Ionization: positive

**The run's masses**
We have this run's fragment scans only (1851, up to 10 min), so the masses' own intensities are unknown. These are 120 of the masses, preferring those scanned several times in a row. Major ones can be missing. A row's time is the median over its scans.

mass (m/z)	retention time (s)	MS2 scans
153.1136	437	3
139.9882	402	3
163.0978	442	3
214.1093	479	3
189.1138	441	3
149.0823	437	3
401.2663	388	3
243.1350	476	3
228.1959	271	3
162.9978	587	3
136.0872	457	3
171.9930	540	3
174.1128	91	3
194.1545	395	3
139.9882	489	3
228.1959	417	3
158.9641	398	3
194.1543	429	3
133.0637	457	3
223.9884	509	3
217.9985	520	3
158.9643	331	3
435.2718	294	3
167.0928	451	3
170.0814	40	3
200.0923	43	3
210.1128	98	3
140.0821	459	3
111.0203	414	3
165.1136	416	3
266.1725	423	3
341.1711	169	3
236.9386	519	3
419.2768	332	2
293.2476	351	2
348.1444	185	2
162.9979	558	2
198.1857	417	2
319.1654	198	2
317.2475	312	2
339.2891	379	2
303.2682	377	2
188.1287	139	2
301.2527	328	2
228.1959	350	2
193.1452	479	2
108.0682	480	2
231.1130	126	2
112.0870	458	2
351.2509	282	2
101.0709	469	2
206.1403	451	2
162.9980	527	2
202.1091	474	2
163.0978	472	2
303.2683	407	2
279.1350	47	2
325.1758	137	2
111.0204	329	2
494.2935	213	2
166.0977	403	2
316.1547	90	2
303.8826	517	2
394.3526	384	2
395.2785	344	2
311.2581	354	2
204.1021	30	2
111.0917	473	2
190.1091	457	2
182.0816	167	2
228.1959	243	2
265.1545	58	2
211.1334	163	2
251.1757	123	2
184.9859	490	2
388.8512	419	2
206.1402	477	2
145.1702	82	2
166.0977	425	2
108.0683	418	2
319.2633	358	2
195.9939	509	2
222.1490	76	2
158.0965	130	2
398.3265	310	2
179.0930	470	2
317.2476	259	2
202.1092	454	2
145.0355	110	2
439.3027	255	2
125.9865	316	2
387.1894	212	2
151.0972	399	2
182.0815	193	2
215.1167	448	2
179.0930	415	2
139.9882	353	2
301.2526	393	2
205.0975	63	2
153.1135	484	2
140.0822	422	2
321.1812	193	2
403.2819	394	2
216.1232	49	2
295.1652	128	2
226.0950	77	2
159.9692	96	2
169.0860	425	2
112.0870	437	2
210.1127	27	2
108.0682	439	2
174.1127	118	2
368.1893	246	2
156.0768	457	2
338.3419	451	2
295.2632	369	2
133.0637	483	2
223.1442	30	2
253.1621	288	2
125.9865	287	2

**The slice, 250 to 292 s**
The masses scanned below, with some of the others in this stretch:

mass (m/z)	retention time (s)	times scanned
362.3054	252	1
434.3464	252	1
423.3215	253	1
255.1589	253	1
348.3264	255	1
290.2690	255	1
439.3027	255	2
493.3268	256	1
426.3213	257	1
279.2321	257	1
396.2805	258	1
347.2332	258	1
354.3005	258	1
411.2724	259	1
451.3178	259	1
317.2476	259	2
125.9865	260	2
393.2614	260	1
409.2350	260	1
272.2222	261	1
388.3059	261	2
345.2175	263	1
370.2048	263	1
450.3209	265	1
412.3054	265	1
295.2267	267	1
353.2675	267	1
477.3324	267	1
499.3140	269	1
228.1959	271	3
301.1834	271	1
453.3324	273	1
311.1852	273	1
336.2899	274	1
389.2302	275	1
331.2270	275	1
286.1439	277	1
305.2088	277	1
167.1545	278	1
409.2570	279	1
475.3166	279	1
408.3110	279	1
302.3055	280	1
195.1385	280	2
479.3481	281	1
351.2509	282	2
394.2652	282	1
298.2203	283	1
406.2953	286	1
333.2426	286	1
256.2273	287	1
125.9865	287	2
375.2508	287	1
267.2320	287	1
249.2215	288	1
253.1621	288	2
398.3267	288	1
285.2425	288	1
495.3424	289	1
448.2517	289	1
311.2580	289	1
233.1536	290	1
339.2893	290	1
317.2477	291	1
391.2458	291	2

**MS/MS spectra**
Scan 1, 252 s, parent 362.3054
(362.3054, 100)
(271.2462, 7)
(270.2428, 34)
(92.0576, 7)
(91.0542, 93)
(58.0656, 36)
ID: Assigned product ions: 270.2428 C16H32NO2+, 91.0542 C7H7+, 58.0656 C3H8N+. The ion is C23H40NO2+. Confidence 1.00. Class: Benzene and substituted derivatives.

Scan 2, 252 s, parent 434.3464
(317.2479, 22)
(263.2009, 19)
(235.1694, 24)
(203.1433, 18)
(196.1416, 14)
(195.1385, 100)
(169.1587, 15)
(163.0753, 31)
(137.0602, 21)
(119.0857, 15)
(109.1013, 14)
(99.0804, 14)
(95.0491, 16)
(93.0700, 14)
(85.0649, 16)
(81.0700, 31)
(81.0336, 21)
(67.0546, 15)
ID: Low-mass fragments fit 137.0602 C8H9O2+, 95.0491 C6H7O+, 85.0649 C5H9O+, 81.0700 C6H9+, 81.0336 C5H5O+. Candidate ion formulas, none certain: C23H48NO6+, score 0.29. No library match.

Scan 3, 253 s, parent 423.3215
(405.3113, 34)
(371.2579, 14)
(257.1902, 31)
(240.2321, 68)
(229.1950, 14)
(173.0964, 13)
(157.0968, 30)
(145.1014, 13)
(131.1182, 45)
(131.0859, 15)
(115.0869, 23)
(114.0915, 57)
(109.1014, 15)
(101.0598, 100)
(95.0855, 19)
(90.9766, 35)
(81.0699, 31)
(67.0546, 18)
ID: Peaks explained: 240.2321 C15H30NO+, 101.0598 C5H9O2+. Ion C24H43N2O4+, likely [M+H]+ of C24H42N2O4; structure open. Confidence 0.83.

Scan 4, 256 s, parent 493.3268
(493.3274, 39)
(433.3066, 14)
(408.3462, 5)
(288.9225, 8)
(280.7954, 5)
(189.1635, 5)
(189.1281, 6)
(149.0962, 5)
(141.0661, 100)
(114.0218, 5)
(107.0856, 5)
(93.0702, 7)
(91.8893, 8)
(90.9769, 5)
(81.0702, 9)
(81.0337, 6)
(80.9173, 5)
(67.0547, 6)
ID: Mass differences fit C2H4O2 to 433.3066. Low-mass fragments fit 141.0661 C6H9N2O2+, 93.0702 C7H9+, 81.0702 C6H9+, 81.0337 C5H5O+, 67.0547 C5H7+. Candidate ion formulas, none certain: C27H45N2O6+, score 0.46. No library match.

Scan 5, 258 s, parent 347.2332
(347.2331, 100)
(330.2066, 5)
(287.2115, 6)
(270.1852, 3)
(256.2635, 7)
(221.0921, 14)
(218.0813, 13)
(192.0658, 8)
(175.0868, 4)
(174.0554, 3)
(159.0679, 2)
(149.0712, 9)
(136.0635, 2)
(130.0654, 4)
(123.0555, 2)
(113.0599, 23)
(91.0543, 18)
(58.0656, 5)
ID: Ion C20H31N2O3+, likely [M+H]+ of C20H30N2O3; structure open. Confidence 0.84.

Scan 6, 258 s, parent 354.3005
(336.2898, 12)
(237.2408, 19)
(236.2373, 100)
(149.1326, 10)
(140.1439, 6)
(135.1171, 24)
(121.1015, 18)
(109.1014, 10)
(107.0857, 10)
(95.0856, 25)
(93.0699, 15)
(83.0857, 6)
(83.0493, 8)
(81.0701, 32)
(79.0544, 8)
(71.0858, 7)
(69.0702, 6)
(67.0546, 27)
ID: Assigned product ions: 236.2373 C16H30N+, 81.0701 C6H9+. Ion C21H40NO3+, likely [M+H]+ of C21H39NO3; structure open. Confidence 0.89.

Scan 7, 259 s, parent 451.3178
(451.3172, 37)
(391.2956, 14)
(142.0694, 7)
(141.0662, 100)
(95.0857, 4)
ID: Low-mass fragments fit 141.0662 C6H9N2O2+. Candidate ion formulas, none certain: C25H43N2O5+, score 0.18. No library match.

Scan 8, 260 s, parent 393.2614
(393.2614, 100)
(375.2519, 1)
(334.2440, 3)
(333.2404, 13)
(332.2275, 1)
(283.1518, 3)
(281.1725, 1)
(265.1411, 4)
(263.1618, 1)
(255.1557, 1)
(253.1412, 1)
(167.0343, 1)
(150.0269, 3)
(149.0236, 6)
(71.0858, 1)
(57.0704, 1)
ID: Ion C21H38NaO5+, likely [M+Na]+ of C21H38O5; structure open. Confidence 0.97. Class: Fatty Acyls.
Chance of each structure for C21H38O5 [M+Na]+: 1,4r-diacetoxy-2r-hydroxy-n-heptadeca-16-ene, C=CCCCCCCCCCCCC(CC(O)COC(C)=O)OC(C)=O, p=6% | [(2R,4R)-2-acetyloxy-1-hydroxyheptadec-16-en-4-yl] acetate, C=CCCCCCCCCCCCC(CC(CO)OC(C)=O)OC(C)=O, p=5% | 1,2r-diacetoxy-4r-hydroxy-n-heptadeca-16-ene, C=CCCCCCCCCCCCC(O)CC(COC(C)=O)OC(C)=O, p=5% | none of these, p=84%

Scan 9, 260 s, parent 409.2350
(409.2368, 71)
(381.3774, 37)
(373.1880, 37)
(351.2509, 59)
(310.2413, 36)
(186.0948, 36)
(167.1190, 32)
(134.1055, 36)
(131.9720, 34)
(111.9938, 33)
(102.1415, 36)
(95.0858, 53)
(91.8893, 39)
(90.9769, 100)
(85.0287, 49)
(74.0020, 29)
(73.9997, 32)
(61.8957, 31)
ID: Elutes with scan 8, and the two masses fit one molecule, C21H38O5, as [M+Na]+ there and [M+K]+ here. So this ion is probably C21H38KO5+.

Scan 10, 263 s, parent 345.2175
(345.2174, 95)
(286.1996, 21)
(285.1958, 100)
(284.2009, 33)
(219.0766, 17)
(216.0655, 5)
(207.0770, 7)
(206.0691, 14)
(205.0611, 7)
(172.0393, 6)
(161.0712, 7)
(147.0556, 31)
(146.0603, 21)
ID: Ion C20H29N2O3+, likely [M+H]+ of C20H28N2O3; structure open. Confidence 0.86.

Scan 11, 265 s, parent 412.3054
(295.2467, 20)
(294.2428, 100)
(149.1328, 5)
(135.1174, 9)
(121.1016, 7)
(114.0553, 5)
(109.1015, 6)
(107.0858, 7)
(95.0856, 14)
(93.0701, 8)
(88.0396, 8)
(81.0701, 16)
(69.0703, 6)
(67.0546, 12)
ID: Ion C23H42NO5+, likely [M+H]+ of C23H41NO5; structure open. Confidence 0.90.

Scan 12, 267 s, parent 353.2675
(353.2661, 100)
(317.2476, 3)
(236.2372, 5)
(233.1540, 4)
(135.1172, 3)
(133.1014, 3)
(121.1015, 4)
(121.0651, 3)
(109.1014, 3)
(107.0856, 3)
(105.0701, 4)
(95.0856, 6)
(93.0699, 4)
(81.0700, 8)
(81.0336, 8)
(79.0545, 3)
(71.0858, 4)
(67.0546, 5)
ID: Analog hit: FA 18:3;O | [M+H]+ | delta +58.0419 | +C3H6O. That gives C21H36O4 ([M+H]+). Treat the relationship as a lead only.

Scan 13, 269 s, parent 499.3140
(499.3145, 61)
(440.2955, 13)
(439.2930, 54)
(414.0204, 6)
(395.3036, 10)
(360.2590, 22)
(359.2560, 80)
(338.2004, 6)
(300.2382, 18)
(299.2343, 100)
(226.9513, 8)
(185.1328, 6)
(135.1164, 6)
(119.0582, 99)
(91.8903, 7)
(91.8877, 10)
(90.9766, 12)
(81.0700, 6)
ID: Mass differences fit C2H4O2 to 439.2930. Best ion formula, uncertain: C27H44N2NaO5+. This ion alone may not settle the call. Confidence 0.78.

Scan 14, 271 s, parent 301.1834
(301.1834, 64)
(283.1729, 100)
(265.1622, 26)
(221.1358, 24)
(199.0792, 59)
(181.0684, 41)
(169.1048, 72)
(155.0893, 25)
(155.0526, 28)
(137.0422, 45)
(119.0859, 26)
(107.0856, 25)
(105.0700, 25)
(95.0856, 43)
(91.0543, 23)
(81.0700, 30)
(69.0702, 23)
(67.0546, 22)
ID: Formula only (level 4): ion C16H29O3S+; adduct uncertain.

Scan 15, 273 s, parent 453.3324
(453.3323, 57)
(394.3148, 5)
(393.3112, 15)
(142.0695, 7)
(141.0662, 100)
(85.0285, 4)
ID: Best ion formula, uncertain: C25H45N2O5+. This ion alone may not settle the call. Confidence 0.56.

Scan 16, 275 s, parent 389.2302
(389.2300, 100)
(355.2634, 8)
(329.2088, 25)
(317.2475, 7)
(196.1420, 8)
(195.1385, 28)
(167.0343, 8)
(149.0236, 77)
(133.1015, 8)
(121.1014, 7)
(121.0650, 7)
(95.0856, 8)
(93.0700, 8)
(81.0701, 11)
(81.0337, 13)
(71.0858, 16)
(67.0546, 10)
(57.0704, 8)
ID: Ion C21H34NaO5+, likely [M+Na]+ of C21H34O5; structure open. Confidence 0.97.

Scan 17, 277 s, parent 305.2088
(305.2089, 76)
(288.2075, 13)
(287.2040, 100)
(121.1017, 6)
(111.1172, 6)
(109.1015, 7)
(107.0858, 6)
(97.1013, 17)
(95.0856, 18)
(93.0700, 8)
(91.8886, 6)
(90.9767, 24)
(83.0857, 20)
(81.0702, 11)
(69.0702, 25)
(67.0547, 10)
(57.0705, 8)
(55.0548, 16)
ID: Low-mass fragments fit 97.1013 C7H13+, 95.0856 C7H11+, 83.0857 C6H11+, 69.0702 C5H9+, 55.0548 C4H7+. Formula: undetermined. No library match.

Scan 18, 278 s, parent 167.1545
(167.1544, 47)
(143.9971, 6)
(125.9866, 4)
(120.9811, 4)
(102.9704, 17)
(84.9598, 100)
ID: Best ion formula, uncertain: C10H19N2+. This spectrum alone may not be enough to confirm it. Some main peaks are unassigned, so the spectrum may be mixed.

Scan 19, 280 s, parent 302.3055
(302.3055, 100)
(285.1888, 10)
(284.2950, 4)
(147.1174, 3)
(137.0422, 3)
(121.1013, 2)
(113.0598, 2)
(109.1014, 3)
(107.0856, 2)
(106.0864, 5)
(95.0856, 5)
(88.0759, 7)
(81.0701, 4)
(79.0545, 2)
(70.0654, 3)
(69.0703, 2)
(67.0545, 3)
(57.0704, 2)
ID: Mass differences fit H2O to 284.2950. Assigned ions: 284.2950 C18H38NO+, 95.0856 C7H11+, 81.0701 C6H9+. The ion is C18H40NO2+. Confidence 1.00.

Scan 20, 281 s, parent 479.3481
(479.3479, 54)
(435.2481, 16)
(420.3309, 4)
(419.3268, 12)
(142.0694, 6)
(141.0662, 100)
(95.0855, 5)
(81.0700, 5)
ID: Mass differences fit C2H4O2 to 419.3268. Low-mass fragments fit 141.0662 C6H9N2O2+. Candidate ion formulas, none certain: C27H47N2O5+, score 0.58. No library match.

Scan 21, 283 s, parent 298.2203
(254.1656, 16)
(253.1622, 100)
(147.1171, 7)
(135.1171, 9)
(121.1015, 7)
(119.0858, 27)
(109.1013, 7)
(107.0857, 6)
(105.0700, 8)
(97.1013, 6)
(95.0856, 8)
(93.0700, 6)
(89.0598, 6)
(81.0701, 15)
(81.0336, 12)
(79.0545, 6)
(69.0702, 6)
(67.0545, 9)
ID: Mass differences fit C2H7N to 253.1622. Candidate ion formulas, none certain: C17H32NOS+, score 0.68. Top candidate: [M+H]+ of C17H31NOS. If C17H32NOS+: fragment formulas: 253.1622 C15H25OS+, 119.0858 C9H11+, 81.0701 C6H9+, 81.0336 C5H5O+. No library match.

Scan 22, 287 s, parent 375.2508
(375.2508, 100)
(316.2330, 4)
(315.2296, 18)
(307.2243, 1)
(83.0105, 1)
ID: Ion C21H36NaO4+, likely [M+Na]+ of C21H36O4; structure open. Confidence 0.97.

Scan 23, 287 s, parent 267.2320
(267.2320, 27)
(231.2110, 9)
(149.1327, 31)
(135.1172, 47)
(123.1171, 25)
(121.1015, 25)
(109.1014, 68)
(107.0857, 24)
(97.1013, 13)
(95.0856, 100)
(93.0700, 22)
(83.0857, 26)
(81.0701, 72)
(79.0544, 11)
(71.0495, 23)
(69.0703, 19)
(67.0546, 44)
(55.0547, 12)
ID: The ion is C17H31O2+. Confidence 0.99.

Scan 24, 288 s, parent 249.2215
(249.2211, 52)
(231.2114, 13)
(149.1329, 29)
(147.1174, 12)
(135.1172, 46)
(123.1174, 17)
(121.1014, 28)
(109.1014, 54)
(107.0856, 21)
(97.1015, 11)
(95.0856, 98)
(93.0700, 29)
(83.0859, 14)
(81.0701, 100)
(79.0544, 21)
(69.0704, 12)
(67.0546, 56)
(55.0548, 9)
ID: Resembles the [M+H-H2O]+ spectrum of FA 16:1 (m/z 237.2213); the precursor differs by +C. Ion formula C17H29O+. The scaffold is a hypothesis.

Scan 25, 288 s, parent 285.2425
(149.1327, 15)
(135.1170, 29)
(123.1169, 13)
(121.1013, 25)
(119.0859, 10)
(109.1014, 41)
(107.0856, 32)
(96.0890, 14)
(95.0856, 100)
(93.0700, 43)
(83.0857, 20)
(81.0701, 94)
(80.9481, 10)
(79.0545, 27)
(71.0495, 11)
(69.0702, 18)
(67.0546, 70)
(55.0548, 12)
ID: Assigned product ions: 95.0856 C7H11+, 93.0700 C7H9+, 81.0701 C6H9+, 67.0546 C5H7+. The ion is C17H33O3+. Confidence 0.99.

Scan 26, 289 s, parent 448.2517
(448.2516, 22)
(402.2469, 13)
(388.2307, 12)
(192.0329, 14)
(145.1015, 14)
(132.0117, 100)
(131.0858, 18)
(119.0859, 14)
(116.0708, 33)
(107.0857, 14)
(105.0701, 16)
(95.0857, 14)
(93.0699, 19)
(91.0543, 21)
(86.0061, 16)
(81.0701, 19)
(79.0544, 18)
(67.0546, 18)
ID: Ion C25H38NO4S+; neutral C25H37NO4S, RDBE 8; structure open.

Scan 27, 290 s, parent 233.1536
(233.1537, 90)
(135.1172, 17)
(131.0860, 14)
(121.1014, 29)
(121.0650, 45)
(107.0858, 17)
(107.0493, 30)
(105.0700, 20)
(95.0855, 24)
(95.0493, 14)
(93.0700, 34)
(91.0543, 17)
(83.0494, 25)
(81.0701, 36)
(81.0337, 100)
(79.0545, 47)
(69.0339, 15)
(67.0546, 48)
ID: The ion is C15H21O2+. Confidence 1.00.

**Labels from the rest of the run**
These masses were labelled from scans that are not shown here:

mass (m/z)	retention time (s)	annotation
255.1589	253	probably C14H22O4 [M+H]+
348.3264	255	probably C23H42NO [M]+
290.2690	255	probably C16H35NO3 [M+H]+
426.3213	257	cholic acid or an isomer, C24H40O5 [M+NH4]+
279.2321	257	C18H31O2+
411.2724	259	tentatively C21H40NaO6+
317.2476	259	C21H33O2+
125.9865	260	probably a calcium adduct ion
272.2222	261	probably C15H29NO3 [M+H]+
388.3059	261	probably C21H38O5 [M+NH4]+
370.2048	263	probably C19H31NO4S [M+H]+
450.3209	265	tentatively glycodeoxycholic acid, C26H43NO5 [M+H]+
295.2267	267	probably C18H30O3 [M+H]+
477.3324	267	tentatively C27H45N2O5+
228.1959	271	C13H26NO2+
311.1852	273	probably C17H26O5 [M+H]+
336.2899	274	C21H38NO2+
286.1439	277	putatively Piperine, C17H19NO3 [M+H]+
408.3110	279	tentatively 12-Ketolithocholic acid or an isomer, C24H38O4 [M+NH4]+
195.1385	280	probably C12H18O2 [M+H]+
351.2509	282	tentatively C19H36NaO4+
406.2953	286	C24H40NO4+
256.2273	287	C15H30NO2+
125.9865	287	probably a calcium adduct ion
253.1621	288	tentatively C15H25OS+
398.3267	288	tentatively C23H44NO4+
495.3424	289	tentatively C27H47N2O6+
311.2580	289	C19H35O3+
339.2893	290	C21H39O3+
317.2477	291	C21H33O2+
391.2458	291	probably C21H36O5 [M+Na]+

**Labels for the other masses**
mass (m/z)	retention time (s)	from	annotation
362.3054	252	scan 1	C23H40NO2+
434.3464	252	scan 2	unassigned
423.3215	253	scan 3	probably C24H42N2O4 [M+H]+
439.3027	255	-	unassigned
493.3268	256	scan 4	unassigned
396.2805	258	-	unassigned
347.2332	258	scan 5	probably C20H30N2O3 [M+H]+
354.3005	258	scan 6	probably C21H39NO3 [M+H]+
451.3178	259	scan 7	unassigned
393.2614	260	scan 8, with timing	probably [M+Na]+ of the molecule that gives 388.3059 (C21H38O5)
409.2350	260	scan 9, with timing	probably [M+K]+ of the molecule that gives 388.3059 (C21H38O5)
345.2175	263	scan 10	probably C20H28N2O3 [M+H]+
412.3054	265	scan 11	probably C23H41NO5 [M+H]+
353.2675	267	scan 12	probably C21H36O4 [M+H]+
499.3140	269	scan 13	tentatively C27H44N2NaO5+
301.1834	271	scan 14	C16H29O3S+
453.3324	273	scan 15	tentatively C25H45N2O5+
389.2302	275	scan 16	probably C21H34O5 [M+Na]+
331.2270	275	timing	probably [M+H-2H2O]+ of the molecule that gives 389.2302 (C21H34O5)
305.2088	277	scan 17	unassigned
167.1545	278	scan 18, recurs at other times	tentatively C10H19N2+ (the spectrum may be mixed) (perhaps background, or a peak's tail)
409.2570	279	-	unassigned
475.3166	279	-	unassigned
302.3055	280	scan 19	C18H40NO2+
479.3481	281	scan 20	unassigned
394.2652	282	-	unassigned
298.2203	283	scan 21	unassigned
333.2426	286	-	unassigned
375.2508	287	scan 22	probably C21H36O4 [M+Na]+
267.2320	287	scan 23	C17H31O2+
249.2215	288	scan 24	C17H29O+
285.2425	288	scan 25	C17H33O3+
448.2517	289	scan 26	C25H38NO4S+
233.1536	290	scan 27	C15H21O2+

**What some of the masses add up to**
- At 261 s, 3 masses probably come from one molecule, C21H38O5: 388.3059 [M+NH4]+, 393.2614 [M+Na]+ and 409.2350 [M+K]+.
- At 275 s, 2 masses probably come from one molecule, C21H34O5: 389.2302 [M+Na]+ and 331.2270 [M+H-2H2O]+.